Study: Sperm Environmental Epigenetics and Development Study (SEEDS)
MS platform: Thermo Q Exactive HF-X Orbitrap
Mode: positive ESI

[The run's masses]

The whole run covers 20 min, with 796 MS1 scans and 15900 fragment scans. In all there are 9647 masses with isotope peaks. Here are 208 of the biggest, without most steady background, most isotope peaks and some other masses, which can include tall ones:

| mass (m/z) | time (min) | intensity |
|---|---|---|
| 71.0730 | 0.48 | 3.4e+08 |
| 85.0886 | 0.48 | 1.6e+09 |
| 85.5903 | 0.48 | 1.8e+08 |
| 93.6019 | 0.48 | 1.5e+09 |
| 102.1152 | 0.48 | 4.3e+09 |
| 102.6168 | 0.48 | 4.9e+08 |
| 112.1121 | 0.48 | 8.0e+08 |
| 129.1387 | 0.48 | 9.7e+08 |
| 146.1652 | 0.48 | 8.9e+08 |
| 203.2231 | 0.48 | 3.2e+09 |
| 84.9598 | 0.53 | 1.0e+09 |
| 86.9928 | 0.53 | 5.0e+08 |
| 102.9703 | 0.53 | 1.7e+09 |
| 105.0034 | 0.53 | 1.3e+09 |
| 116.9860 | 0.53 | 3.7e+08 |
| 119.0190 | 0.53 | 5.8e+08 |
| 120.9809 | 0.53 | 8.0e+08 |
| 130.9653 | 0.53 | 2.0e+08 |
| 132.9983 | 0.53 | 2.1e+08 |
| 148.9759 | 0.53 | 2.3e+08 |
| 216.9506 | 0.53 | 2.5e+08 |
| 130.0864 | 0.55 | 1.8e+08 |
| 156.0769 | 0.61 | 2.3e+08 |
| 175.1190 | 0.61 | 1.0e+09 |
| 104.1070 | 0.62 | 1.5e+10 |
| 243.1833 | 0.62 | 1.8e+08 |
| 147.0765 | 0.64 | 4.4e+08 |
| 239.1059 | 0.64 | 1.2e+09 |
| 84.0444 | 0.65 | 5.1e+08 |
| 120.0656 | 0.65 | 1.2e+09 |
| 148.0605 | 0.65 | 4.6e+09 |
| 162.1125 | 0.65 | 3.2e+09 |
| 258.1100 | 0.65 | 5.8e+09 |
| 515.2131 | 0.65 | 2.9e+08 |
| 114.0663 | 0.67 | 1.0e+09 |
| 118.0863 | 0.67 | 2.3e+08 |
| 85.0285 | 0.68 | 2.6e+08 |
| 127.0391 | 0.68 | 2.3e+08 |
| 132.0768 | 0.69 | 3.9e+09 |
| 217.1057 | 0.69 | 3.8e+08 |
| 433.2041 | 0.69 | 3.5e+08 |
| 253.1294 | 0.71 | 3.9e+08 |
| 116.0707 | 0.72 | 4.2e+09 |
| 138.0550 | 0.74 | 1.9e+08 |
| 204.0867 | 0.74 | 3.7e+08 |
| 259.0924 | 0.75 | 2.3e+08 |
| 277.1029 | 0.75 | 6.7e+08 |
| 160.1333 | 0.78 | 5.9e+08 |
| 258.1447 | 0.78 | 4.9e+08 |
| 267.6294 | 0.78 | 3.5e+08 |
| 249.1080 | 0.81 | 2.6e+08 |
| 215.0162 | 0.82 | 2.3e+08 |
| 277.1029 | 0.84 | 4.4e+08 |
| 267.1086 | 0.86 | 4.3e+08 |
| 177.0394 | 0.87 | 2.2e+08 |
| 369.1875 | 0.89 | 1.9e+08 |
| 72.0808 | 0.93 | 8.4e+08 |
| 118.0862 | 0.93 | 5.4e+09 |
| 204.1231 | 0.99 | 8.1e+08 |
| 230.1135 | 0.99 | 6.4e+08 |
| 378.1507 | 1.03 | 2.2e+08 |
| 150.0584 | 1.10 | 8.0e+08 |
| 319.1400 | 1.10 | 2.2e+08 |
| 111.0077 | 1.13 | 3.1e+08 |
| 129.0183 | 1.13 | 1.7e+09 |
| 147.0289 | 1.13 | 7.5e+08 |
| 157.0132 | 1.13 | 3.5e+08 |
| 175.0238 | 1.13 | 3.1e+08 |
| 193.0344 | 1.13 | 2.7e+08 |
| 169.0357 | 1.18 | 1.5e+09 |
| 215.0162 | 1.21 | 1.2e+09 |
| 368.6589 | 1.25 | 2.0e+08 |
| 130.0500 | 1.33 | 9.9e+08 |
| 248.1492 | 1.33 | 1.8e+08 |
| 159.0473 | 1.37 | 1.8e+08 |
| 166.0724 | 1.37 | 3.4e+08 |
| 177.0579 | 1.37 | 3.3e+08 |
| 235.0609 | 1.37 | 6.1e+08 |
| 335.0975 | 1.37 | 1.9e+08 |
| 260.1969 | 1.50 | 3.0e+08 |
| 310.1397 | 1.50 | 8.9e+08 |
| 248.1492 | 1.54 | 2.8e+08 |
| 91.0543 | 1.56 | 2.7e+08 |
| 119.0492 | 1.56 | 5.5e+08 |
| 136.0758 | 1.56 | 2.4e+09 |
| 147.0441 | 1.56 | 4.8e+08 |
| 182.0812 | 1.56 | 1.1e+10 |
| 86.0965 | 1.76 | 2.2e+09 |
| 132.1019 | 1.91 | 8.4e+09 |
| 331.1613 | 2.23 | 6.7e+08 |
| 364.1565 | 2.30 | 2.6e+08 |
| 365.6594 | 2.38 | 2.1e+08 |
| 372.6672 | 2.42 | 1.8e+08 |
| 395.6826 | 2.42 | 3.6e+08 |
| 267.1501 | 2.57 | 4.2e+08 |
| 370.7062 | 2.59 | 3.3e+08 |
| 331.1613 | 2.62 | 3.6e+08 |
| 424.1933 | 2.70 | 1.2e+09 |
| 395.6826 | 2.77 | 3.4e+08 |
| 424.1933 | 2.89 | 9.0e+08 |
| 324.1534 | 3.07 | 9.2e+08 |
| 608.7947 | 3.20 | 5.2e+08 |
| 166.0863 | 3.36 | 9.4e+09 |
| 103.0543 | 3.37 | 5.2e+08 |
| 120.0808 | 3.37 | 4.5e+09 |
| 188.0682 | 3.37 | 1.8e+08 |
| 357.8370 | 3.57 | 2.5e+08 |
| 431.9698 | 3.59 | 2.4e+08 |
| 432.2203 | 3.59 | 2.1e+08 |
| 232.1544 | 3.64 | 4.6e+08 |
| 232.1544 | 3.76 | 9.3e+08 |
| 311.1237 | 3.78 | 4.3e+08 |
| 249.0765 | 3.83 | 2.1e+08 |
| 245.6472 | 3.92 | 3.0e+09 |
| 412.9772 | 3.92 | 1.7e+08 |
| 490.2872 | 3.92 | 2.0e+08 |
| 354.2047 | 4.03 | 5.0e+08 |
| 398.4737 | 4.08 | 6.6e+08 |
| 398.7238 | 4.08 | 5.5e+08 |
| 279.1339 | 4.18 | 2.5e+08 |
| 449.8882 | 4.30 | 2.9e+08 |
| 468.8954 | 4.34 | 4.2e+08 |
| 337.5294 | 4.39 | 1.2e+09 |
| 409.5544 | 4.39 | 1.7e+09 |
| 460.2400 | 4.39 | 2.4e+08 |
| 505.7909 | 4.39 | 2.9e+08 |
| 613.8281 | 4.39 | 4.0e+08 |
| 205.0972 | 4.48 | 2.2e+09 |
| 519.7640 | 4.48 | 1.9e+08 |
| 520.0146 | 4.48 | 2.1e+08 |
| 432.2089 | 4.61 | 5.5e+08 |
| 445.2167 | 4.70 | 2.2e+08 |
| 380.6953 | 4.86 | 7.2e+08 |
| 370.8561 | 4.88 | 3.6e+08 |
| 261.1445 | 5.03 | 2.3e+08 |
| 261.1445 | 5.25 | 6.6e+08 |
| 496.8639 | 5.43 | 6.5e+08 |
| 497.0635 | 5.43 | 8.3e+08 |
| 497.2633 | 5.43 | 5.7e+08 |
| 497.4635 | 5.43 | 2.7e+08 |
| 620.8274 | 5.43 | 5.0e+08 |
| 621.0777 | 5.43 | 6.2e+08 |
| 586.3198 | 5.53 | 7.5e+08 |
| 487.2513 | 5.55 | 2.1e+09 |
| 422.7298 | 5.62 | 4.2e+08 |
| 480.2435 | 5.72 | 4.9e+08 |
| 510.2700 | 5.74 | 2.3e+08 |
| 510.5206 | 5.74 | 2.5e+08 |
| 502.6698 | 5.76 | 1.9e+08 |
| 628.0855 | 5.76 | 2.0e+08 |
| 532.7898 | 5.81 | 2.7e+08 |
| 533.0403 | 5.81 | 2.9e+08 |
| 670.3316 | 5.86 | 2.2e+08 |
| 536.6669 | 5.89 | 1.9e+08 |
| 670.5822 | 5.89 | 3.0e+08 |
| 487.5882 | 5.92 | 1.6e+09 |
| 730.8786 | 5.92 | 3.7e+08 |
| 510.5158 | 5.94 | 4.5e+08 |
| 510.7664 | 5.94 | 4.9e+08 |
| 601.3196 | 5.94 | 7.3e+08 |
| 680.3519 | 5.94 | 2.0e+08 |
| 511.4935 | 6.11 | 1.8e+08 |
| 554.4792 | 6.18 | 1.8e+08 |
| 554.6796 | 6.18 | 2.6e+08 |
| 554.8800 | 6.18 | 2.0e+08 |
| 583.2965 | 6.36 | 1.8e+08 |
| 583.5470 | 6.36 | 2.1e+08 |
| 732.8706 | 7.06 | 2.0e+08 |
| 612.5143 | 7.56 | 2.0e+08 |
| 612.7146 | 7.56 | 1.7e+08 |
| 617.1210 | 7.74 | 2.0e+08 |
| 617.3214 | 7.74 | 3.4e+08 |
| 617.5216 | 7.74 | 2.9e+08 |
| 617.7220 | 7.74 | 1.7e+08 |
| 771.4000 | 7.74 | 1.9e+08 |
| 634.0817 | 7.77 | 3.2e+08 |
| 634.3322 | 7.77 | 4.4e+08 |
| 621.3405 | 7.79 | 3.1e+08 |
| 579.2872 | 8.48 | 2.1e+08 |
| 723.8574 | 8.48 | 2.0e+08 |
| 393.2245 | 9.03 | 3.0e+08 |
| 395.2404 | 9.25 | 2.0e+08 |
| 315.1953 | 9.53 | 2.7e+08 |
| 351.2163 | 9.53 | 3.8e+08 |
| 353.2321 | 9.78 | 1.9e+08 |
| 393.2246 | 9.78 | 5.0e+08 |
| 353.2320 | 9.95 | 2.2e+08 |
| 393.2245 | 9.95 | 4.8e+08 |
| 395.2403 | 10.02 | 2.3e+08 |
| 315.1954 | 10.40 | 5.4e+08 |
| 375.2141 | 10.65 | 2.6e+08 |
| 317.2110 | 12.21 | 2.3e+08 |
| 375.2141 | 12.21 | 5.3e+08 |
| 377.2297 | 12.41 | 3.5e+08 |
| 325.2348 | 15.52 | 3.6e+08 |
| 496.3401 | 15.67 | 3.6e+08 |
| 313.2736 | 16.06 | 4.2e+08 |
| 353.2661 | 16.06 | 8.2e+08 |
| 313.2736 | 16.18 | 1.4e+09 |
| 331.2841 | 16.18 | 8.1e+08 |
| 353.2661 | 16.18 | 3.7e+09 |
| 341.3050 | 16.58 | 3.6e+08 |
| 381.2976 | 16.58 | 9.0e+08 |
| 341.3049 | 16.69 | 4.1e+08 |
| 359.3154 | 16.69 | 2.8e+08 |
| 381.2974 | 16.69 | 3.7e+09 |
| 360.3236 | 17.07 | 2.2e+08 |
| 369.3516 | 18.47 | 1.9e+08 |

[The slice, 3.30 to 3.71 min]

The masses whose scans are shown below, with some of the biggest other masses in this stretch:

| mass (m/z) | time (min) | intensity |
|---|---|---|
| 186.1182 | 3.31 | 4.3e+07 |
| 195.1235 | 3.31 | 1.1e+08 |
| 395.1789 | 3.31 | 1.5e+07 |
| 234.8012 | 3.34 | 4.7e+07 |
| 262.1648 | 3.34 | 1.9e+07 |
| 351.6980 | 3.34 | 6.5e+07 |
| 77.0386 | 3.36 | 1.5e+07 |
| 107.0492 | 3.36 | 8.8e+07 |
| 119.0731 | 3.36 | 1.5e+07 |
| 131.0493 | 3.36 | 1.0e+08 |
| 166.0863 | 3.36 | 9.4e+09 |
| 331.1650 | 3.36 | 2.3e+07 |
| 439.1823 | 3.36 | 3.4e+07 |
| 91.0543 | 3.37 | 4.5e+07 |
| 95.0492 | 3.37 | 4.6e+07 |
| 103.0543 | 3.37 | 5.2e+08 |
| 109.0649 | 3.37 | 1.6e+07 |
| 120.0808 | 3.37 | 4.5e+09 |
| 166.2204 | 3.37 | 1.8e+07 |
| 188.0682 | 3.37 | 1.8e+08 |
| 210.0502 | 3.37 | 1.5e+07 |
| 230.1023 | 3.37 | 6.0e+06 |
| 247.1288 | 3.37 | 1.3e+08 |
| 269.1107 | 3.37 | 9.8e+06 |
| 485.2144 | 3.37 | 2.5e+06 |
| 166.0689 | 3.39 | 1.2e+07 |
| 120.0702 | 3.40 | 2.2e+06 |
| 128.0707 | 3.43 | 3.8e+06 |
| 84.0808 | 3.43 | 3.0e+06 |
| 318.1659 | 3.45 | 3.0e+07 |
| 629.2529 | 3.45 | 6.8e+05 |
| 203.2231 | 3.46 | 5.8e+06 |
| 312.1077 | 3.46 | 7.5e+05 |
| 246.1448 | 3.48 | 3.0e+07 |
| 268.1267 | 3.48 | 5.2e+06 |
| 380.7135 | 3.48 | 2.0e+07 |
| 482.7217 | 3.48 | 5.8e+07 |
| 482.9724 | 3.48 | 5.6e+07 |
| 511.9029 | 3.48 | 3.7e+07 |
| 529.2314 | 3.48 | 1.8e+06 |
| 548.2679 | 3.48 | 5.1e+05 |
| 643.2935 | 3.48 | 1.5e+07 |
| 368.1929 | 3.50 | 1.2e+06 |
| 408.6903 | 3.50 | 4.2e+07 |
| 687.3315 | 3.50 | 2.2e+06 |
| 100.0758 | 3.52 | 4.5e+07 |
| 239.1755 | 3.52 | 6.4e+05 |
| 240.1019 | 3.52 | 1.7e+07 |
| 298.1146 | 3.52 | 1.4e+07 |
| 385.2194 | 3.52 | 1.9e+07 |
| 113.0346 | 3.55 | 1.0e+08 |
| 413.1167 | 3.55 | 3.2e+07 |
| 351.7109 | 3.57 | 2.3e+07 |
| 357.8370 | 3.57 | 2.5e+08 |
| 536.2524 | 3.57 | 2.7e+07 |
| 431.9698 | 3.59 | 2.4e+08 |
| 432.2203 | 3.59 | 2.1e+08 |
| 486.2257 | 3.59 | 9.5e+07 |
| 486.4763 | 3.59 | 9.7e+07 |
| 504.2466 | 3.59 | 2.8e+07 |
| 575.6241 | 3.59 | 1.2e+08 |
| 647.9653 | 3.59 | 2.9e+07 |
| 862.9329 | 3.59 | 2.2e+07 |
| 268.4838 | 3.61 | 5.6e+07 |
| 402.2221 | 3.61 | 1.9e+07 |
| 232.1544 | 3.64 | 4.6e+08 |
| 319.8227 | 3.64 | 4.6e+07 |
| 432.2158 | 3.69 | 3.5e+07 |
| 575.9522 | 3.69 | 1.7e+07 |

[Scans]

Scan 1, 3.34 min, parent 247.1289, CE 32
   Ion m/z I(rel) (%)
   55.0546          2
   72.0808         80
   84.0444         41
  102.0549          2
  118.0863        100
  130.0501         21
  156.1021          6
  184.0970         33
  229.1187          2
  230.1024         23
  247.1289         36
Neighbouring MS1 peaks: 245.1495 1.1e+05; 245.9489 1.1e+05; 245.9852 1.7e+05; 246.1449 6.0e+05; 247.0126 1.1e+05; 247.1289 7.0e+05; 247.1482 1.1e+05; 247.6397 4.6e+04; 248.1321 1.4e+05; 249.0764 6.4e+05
Composition C10H19N2O5+; not identified further. Likely class: Carboxylic acids and derivatives.
Peak assignments:
- m/z 247.1289 C10H19N2O5+ precursor
- m/z 230.1024 C10H16NO5+ loss of NH3
- m/z 184.0970 C9H14NO3+ loss of CH5NO2
- m/z 156.1021 C8H14NO2+ loss of C2H5NO3
- m/z 130.0501 C5H8NO3+ loss of C5H11NO2
- m/z 118.0863 C5H12NO2+ loss of C5H7NO3
- m/z 84.0444 C4H6NO+ loss of C6H13NO4
- m/z 72.0808 C4H10N+ loss of C6H9NO5

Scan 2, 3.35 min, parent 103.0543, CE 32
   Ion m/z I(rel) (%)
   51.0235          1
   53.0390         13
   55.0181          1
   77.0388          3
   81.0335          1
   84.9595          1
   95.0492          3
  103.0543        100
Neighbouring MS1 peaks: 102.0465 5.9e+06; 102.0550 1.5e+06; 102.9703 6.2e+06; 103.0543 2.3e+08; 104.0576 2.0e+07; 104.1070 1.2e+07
Composition C8H7+; not identified further. May be an in-source fragment.
Peak assignments:
- m/z 103.0543 C8H7+ precursor
- m/z 77.0388 C6H5+ loss of C2H2
- m/z 53.0390 C4H5+ loss of C4H2
- m/z 51.0235 C4H3+ loss of C4H4

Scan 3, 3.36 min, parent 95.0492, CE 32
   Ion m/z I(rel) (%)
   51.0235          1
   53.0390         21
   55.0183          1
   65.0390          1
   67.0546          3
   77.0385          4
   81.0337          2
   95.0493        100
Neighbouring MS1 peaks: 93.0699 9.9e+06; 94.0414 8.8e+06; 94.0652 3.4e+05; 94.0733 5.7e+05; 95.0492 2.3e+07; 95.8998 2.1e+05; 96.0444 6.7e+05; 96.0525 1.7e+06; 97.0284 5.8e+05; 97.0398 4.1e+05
Composition C6H7O+; not identified further.
Peak assignments:
- m/z 95.0493 C6H7O+ precursor
- m/z 81.0337 C5H5O+ loss of CH2
- m/z 77.0385 C6H5+ loss of H2O
- m/z 67.0546 C5H7+ loss of CO
- m/z 55.0183 C3H3O+ loss of C3H4
- m/z 53.0390 C4H5+ loss of C2H2O
- m/z 51.0235 C4H3+ loss of C2H4O

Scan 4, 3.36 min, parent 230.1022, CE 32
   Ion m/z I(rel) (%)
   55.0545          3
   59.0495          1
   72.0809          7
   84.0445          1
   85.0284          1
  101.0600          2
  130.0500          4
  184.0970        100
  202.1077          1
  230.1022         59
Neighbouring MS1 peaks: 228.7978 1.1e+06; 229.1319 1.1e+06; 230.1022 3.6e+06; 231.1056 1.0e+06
Elutes with scan 1, and the two masses fit one molecule, C10H18N2O5, as [M+H]+ there and [M+H-NH3]+ here. So this ion is probably C10H16NO5+.
Peak assignments:
- m/z 230.1022 C10H16NO5+ precursor
- m/z 184.0970 C9H14NO3+ loss of CH2O2
- m/z 130.0500 C5H8NO3+ loss of C5H8O2
- m/z 72.0809 C4H10N+ loss of C6H6O5

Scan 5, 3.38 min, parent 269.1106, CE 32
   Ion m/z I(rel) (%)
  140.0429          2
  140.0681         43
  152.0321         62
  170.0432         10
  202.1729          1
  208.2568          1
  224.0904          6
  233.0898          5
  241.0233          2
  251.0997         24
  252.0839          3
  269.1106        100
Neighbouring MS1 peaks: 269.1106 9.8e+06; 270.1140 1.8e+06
Elutes with scan 1, and together they fit one molecule, C10H18N2O5, as [M+H]+ there and [M+Na]+ here. So this ion is probably C10H18N2NaO5+.
Chance of each structure for C10H18N2O5 [M+Na]+:
- gamma-glutamylvaline, CC(C)C(NC(=O)CCC(N)C(=O)O)C(=O)O, p=0.09
- CC(C)C(N)C(=O)OC(=O)CCC(N)C(=O)O, p=0.07
- not listed, p=0.84
Peak assignments:
- m/z 269.1106 C10H18N2NaO5+ precursor
- m/z 252.0839 C10H15NNaO5+ loss of NH3
- m/z 251.0997 C10H16N2NaO4+ loss of H2O
- m/z 224.0904 C9H15NNaO4+ loss of CH3NO
- m/z 170.0432 C5H9NNaO4+ loss of C5H9NO
- m/z 152.0321 C5H7NNaO3+ loss of C5H11NO2
- m/z 140.0681 C5H11NNaO2+ loss of C5H7NO3

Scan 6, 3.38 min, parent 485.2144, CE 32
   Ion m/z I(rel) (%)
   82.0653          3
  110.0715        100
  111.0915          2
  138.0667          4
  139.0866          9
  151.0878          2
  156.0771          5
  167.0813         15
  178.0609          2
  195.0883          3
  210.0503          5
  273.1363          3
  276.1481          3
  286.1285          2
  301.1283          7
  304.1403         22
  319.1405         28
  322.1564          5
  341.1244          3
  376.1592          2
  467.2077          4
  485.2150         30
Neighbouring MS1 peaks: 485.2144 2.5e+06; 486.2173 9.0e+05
Tentative composition C23H29N6O6+.
Peak assignments:
- m/z 485.2150 C23H29N6O6+ precursor
- m/z 319.1405 C15H19N4O4+ loss of C8H10N2O2
- m/z 304.1403 C14H18N5O3+ loss of C9H11NO3
- m/z 210.0503 C8H8N3O4+
- m/z 167.0813 C8H11N2O2+
- m/z 156.0771 C6H10N3O2+
- m/z 139.0866 C7H11N2O+
- m/z 110.0715 C5H8N3+

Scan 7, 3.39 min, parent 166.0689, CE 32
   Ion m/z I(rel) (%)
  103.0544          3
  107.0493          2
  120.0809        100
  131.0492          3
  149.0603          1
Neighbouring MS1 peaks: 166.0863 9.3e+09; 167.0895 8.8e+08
Composition C9H12NS+; not identified further.
Peak assignments:
- m/z 120.0809 C8H10N+ loss of CH2S

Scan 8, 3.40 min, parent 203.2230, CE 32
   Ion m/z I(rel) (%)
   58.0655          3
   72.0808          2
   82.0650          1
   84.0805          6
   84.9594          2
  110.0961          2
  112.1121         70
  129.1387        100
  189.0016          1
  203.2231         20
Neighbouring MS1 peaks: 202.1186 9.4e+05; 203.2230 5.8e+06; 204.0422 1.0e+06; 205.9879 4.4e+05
Neutral formula C10H26N4 ([M+H]+); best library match Spermine, SMILES NCCCNCCCCNCCCN.
Peak assignments:
- m/z 203.2231 C10H27N4+ precursor
- m/z 129.1387 C7H17N2+ loss of C3H10N2
- m/z 84.0805 C5H10N+
- m/z 72.0808 C4H10N+ loss of C6H17N3
- m/z 58.0655 C3H8N+ loss of C7H19N3

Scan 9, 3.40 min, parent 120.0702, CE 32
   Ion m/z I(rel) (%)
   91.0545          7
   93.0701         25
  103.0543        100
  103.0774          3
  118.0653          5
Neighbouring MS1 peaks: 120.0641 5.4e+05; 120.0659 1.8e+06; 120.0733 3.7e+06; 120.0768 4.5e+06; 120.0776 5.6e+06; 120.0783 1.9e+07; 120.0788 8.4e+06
By mass alone: 91.0545 C7H7+. Formula: undetermined. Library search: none. The spectrum may be mixed.

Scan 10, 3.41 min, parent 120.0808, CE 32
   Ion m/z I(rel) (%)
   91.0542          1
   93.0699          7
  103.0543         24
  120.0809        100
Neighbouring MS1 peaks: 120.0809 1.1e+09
Composition C8H10N+; not identified further. May be an in-source fragment.
Peak assignments:
- m/z 120.0809 C8H10N+ precursor
- m/z 103.0543 C8H7+ loss of NH3
- m/z 93.0699 C7H9+ loss of HCN
- m/z 91.0542 C7H7+ loss of CH3N

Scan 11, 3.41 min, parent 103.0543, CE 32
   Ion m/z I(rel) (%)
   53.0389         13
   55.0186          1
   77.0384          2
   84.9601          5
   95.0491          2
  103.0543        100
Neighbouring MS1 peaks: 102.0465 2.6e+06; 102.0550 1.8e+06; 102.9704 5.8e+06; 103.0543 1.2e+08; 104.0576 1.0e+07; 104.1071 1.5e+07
Comes out with scan 10, whose fragments include this mass, so it may be a piece formed before the scan. Going by this scan only: Composition C8H7+; not identified further. May be an in-source fragment.
Peak assignments:
- m/z 103.0543 C8H7+ precursor
- m/z 77.0384 C6H5+ loss of C2H2
- m/z 53.0389 C4H5+ loss of C4H2

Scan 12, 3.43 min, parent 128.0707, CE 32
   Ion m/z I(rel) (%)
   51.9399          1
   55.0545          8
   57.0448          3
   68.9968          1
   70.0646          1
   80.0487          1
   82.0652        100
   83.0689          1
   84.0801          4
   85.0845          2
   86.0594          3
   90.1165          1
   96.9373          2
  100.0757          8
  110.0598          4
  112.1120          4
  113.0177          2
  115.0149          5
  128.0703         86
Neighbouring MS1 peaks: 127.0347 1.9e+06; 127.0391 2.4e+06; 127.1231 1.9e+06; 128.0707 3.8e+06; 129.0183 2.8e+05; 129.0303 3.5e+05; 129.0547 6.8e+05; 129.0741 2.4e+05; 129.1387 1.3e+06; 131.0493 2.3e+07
Composition C6H10NO2+; not identified further. Likely class: Carboxylic acids and derivatives.
Chance of each structure:
- 2,3,4,5-tetrahydropyridine-2-carboxylic acid, O=C(O)C1CCCC=N1 as [M+H]+, p=0.12
- O=C(O)C1CCC(O)CN1 as [M+H-H2O]+, p=0.06
- Allysine, NC(CCCC=O)C(=O)O as [M+H-H2O]+, p=0.04
- not listed, p=0.78
Peak assignments:
- m/z 128.0703 C6H10NO2+ precursor
- m/z 110.0598 C6H8NO+ loss of H2O
- m/z 100.0757 C5H10NO+ loss of CO
- m/z 82.0652 C5H8N+ loss of CH2O2
- m/z 55.0545 C4H7+ loss of C2H3NO2

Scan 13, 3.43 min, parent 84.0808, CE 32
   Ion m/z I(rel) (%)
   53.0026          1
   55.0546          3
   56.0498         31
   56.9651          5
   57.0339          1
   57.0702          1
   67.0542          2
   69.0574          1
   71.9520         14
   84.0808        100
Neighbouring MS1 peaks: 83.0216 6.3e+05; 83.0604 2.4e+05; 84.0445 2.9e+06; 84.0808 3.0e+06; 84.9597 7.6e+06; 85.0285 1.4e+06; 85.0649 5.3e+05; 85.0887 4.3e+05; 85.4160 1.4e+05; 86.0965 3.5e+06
Composition C5H10N+; not identified further. May be an in-source fragment.
Peak assignments:
- m/z 84.0808 C5H10N+ precursor
- m/z 67.0542 C5H7+ loss of NH3
- m/z 56.0498 C3H6N+ loss of C2H4
- m/z 55.0546 C4H7+ loss of CH3N

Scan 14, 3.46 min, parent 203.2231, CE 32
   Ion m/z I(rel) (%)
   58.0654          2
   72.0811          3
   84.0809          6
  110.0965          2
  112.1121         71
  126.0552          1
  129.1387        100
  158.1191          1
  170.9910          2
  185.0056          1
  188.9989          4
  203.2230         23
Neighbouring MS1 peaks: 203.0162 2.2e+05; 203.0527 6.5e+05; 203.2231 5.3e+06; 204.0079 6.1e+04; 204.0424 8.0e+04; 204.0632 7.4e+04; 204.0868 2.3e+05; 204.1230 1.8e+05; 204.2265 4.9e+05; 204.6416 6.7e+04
Spermine, C10H26N4, [M+H]+, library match (level 2). SMILES NCCCNCCCCNCCCN. (Organonitrogen compounds).
Peak assignments:
- m/z 203.2230 C10H27N4+ precursor
- m/z 129.1387 C7H17N2+ loss of C3H10N2
- m/z 84.0809 C5H10N+
- m/z 72.0811 C4H10N+ loss of C6H17N3
- m/z 58.0654 C3H8N+ loss of C7H19N3

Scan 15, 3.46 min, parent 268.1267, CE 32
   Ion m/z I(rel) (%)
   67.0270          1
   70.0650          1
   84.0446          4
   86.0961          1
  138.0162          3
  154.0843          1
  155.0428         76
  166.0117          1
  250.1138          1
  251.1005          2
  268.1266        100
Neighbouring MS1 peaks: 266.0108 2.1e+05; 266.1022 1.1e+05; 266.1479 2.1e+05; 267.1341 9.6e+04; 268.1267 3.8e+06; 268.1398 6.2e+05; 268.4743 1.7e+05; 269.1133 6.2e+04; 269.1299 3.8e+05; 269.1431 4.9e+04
Ion C10H19N3NaO4+, likely [M+Na]+ of C10H19N3O4; structure open.
Peak assignments:
- m/z 268.1266 C10H19N3NaO4+ precursor
- m/z 155.0428 C4H8N2NaO3+ loss of C6H11NO
- m/z 84.0446 C4H6NO+ loss of C6H13N2NaO3

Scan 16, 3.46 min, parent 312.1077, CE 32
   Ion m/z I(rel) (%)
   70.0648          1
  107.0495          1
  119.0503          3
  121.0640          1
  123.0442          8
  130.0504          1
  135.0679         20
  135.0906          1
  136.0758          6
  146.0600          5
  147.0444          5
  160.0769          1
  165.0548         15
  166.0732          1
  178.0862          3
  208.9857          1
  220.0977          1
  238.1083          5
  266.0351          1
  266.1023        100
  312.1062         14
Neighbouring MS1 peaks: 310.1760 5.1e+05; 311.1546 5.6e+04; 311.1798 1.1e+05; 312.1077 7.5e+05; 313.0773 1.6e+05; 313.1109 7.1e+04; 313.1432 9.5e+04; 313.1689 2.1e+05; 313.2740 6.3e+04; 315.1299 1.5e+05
Level 3: C14H17NO7 | [M+H]+ | O=C(O)CCC(NC(Cc1ccc(O)cc1)C(=O)O)C(=O)O or isomer.
Peak assignments:
- m/z 312.1062 C14H18NO7+ precursor
- m/z 266.1023 C13H16NO5+ loss of CH2O2
- m/z 220.0977 C12H14NO3+ loss of C2H4O4
- m/z 165.0548 C9H9O3+ loss of C5H9NO4
- m/z 147.0444 C9H7O2+ loss of C5H11NO5
- m/z 136.0758 C8H10NO+ loss of C6H8O6
- m/z 135.0679 C8H9NO+•
- m/z 130.0504 C5H8NO3+ loss of C9H10O4
- m/z 123.0442 C7H7O2+ loss of C7H11NO5
- m/z 121.0640 C8H9O+ loss of C6H9NO6
- m/z 107.0495 C7H7O+

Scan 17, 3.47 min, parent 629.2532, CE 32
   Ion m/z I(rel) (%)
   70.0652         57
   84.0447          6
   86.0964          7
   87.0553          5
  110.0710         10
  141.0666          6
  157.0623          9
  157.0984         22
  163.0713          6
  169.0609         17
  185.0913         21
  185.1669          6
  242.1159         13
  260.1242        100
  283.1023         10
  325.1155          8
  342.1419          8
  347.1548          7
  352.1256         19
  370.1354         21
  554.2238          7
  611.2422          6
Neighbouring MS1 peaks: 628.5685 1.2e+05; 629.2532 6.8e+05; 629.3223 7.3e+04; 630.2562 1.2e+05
By mass alone: 169.0609 C7H9N2O3+, 110.0710 C5H8N3+, 87.0553 C3H7N2O+, 86.0964 C5H12N+, 84.0447 C4H6NO+, 70.0652 C4H8N+. Formula: undetermined. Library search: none.

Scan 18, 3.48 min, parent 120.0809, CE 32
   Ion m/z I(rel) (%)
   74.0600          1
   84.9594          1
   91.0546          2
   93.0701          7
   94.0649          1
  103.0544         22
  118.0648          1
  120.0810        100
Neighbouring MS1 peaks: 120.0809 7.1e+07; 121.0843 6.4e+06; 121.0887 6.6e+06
Composition C8H10N+; not identified further. May be an in-source fragment.
Peak assignments:
- m/z 120.0810 C8H10N+ precursor
- m/z 103.0544 C8H7+ loss of NH3
- m/z 93.0701 C7H9+ loss of HCN
- m/z 91.0546 C7H7+ loss of CH3N

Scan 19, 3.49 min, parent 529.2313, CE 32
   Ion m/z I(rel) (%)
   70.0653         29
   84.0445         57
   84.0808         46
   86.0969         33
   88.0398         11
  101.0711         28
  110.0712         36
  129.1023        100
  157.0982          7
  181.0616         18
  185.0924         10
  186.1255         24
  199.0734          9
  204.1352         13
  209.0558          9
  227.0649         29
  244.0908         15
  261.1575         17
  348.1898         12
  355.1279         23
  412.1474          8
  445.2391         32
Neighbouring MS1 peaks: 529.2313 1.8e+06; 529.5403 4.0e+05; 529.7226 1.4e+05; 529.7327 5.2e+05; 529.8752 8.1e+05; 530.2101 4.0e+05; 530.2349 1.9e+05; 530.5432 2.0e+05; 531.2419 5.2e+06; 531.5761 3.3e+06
By mass alone: 129.1023 C6H13N2O+, 110.0712 C5H8N3+, 101.0711 C4H9N2O+, 88.0398 C3H6NO2+, 86.0969 C5H12N+, 84.0808 C5H10N+, 84.0445 C4H6NO+, 70.0653 C4H8N+. Formula: undetermined. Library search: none. The spectrum may be mixed.

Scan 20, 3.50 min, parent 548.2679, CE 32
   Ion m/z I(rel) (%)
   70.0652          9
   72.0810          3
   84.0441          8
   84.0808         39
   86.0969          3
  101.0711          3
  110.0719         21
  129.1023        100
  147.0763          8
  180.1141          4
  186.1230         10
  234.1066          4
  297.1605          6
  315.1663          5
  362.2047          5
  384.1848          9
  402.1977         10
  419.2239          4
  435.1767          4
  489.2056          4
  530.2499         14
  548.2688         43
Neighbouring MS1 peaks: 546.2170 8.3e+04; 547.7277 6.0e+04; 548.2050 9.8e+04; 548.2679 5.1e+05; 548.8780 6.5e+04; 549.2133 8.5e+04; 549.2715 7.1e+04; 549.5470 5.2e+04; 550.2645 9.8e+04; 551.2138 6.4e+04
By mass alone: 147.0763 C5H11N2O3+, 129.1023 C6H13N2O+, 84.0808 C5H10N+, 84.0441 C4H6NO+, 70.0652 C4H8N+. Formula: undetermined. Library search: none.

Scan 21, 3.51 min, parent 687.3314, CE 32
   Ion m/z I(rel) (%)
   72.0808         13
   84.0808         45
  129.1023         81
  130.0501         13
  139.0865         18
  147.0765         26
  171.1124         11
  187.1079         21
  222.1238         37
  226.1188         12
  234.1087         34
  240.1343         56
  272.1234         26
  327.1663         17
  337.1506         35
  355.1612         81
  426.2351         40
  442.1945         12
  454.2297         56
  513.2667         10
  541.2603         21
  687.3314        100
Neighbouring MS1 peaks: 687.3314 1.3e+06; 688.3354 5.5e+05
Composition C28H47N8O12+; not identified further.
Peak assignments:
- m/z 687.3314 C28H47N8O12+ precursor
- m/z 442.1945 C18H28N5O8+
- m/z 272.1234 C11H18N3O5+
- m/z 240.1343 C11H18N3O3+
- m/z 234.1087 C8H16N3O5+
- m/z 226.1188 C10H16N3O3+
- m/z 222.1238 C11H16N3O2+
- m/z 187.1079 C8H15N2O3+
- m/z 171.1124 C8H15N2O2+
- m/z 147.0765 C5H11N2O3+
- m/z 139.0865 C7H11N2O+
- m/z 130.0501 C5H8NO3+
- m/z 129.1023 C6H13N2O+
- m/z 84.0808 C5H10N+
- m/z 72.0808 C4H10N+

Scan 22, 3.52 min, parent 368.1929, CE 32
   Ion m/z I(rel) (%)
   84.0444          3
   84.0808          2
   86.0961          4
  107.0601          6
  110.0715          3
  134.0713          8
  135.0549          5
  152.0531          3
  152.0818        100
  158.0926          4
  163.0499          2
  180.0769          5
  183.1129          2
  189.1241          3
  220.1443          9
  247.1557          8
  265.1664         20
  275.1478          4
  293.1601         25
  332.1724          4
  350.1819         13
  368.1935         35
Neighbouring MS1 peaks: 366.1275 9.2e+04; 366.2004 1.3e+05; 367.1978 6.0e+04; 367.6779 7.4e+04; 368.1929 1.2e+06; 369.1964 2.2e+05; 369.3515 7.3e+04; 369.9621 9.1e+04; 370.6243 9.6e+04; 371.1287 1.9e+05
Ion C16H26N5O5+, likely [M+H]+ of C16H25N5O5; structure open.
Peak assignments:
- m/z 368.1935 C16H26N5O5+ precursor
- m/z 350.1819 C16H24N5O4+ loss of H2O
- m/z 293.1601 C14H21N4O3+ loss of C2H5NO2
- m/z 265.1664 C13H21N4O2+ loss of C3H5NO3
- m/z 247.1557 C13H19N4O+ loss of C3H7NO4
- m/z 220.1443 C12H18N3O+ loss of C4H8N2O4
- m/z 180.0769 C8H10N3O2+ loss of C8H16N2O3
- m/z 158.0926 C6H12N3O2+
- m/z 152.0818 C7H10N3O+
- m/z 135.0549 C7H7N2O+
- m/z 134.0713 C7H8N3+
- m/z 107.0601 C6H7N2+
- m/z 86.0961 C5H12N+

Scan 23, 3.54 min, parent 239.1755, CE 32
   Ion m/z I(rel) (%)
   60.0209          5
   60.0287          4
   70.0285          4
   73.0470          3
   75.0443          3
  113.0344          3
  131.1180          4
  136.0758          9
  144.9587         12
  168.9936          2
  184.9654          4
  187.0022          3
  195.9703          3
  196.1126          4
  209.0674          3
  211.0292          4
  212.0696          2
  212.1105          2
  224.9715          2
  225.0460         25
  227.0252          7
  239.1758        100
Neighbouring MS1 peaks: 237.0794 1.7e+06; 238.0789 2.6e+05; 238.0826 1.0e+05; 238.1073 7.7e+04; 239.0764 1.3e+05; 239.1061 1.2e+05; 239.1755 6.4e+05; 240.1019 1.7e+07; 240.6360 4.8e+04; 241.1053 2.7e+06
By mass alone: 136.0758 C8H10NO+, 131.1180 C6H15N2O+, 113.0344 C4H5N2O2+, 75.0443 C3H7O2+, 70.0285 C3H4NO+. Formula: undetermined. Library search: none.

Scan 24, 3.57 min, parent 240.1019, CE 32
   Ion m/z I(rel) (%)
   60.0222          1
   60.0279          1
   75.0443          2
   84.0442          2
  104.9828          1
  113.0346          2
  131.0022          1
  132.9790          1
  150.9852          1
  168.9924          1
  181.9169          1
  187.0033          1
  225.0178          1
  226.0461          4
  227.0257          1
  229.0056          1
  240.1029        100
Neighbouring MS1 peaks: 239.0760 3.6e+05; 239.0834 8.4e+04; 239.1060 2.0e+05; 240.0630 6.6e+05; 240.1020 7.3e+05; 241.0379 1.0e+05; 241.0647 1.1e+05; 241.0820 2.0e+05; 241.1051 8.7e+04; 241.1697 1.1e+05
By mass alone: 75.0443 C3H7O2+. Formula: undetermined. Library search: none.

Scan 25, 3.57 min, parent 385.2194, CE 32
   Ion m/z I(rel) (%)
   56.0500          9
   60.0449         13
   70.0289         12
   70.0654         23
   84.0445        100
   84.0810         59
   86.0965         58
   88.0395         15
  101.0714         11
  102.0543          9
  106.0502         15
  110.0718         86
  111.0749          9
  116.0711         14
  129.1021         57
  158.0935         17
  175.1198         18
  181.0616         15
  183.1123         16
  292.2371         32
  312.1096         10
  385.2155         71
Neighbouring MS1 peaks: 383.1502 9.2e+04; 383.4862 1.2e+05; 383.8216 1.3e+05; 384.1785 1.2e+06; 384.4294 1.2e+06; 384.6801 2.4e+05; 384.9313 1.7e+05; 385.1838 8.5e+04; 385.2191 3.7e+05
Appears at about the same time as scan 22, and together they fit one molecule, C16H25N5O5, as [M+H]+ there and [M+NH4]+ here. From this scan alone: By mass alone: 129.1021 C6H13N2O+, 116.0711 C5H10NO2+, 110.0718 C5H8N3+, 106.0502 C3H8NO3+, 101.0714 C4H9N2O+, 88.0395 C3H6NO2+, 86.0965 C5H12N+, 84.0810 C5H10N+, 84.0445 C4H6NO+, 70.0654 C4H8N+, 70.0289 C3H4NO+, 60.0449 C2H6NO+, 56.0500 C3H6N+. Ranked ion formulas (unconfirmed): C16H29N6O5+ 0.19. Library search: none. The spectrum may be mixed.

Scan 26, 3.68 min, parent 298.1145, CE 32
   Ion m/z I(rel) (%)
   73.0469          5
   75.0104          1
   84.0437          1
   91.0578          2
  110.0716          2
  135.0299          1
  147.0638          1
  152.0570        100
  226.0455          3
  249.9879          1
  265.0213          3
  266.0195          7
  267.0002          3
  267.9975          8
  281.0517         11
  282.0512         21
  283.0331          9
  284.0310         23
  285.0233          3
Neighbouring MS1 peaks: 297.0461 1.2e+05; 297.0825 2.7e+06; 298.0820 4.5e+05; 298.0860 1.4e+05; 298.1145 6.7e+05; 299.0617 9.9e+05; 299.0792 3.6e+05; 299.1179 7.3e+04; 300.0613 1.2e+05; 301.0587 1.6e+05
Composition C11H16N5O5+; not identified further. A better scan would help confirm this.
Peak assignments:
- m/z 152.0570 C5H6N5O+ loss of C6H10O4

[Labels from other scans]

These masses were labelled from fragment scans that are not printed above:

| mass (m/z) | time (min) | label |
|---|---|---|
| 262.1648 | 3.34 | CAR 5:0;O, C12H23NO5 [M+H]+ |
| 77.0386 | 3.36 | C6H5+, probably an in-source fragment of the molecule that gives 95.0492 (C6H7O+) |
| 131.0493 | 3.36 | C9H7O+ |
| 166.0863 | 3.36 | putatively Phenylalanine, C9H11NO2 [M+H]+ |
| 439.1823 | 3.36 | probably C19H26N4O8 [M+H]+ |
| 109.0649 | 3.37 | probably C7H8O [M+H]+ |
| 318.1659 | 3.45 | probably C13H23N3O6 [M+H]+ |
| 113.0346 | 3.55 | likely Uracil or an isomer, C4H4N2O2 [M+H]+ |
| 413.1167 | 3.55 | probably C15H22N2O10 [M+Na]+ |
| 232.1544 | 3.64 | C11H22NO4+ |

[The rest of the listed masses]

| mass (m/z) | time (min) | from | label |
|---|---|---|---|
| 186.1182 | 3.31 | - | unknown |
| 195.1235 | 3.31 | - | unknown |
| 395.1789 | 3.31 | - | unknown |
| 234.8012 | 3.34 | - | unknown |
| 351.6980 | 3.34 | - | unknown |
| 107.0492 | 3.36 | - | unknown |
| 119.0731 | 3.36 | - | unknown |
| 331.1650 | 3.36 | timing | probably [2M+H]+ of the molecule that gives 166.0863 (putatively Phenylalanine) |
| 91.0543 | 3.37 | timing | probably [M+H-H2O]+ of the molecule that gives 109.0649 (C7H8O) |
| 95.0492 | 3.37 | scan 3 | C6H7O+ |
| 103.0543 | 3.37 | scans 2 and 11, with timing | C8H7+, probably an in-source fragment of the molecule that gives 120.0808 (C8H10N+) |
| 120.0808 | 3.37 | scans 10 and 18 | C8H10N+ |
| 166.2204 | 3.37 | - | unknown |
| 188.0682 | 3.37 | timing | probably [M+Na]+ of the molecule that gives 166.0863 (putatively Phenylalanine) |
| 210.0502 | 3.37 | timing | probably [M+2Na-H]+ of the molecule that gives 166.0863 (putatively Phenylalanine) |
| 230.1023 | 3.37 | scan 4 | C10H16NO5+ |
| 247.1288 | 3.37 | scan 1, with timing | probably [M+H]+ of the molecule that gives 269.1107 (C10H18N2O5) |
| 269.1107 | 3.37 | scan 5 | probably C10H18N2O5 [M+Na]+ |
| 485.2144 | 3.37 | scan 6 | tentatively C23H29N6O6+ |
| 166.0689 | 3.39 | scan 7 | C9H12NS+ |
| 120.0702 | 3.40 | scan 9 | unknown |
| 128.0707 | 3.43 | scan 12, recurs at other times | C6H10NO2+ (perhaps background, or a peak's tail) |
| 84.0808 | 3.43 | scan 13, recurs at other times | C5H10N+ (perhaps background, or a peak's tail) |
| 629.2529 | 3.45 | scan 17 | unknown |
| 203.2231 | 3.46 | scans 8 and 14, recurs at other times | putatively Spermine, C10H26N4 [M+H]+ (perhaps background, or a peak's tail) |
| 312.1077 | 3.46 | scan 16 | tentatively O=C(O)CCC(NC(Cc1ccc(O)cc1)C(=O)O)C(=O)O or an isomer, C14H17NO7 [M+H]+ |
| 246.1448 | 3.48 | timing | probably [M+H]+ of the molecule that gives 268.1267 (C10H19N3O4) |
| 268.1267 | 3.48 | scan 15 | probably C10H19N3O4 [M+Na]+ |
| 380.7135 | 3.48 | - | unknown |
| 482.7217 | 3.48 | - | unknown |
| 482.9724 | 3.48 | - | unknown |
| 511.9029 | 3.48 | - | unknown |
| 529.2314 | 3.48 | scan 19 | unknown |
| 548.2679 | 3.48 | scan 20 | unknown |
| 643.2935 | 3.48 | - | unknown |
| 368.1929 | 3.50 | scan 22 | probably C16H25N5O5 [M+H]+ |
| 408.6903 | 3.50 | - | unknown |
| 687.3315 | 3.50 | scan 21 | C28H47N8O12+ |
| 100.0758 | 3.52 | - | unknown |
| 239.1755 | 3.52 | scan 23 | unknown |
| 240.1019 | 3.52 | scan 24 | unknown |
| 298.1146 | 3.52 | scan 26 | probably C11H16N5O5+ |
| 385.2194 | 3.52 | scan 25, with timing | probably [M+NH4]+ of the molecule that gives 368.1929 (C16H25N5O5) |
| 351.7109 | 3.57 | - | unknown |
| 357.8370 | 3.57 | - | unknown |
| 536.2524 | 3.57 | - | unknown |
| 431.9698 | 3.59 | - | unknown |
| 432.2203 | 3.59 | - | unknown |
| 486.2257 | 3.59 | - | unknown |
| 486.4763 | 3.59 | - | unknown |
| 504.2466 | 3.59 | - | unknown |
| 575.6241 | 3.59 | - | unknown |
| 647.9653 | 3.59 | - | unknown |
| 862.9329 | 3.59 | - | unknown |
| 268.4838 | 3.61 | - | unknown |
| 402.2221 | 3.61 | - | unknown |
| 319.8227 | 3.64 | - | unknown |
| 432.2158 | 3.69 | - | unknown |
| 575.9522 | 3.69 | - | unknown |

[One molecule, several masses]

- At 3.36 min, 4 masses probably come from one molecule, putatively Phenylalanine (C9H11NO2): 166.0863 [M+H]+, 188.0682 [M+Na]+, 210.0502 [M+2Na-H]+ and 331.1650 [2M+H]+.
- At 3.37 min, 2 masses probably come from one molecule, C10H18N2O5: 269.1107 [M+Na]+ and 247.1288 [M+H]+.
- At 3.37 min, 2 masses probably come from one molecule, C7H8O: 109.0649 [M+H]+ and 91.0543 [M+H-H2O]+.
- At 3.48 min, 2 masses probably come from one molecule, C10H19N3O4: 268.1267 [M+Na]+ and 246.1448 [M+H]+.
- At 3.50 min, 2 masses probably come from one molecule, C16H25N5O5: 368.1929 [M+H]+ and 385.2194 [M+NH4]+.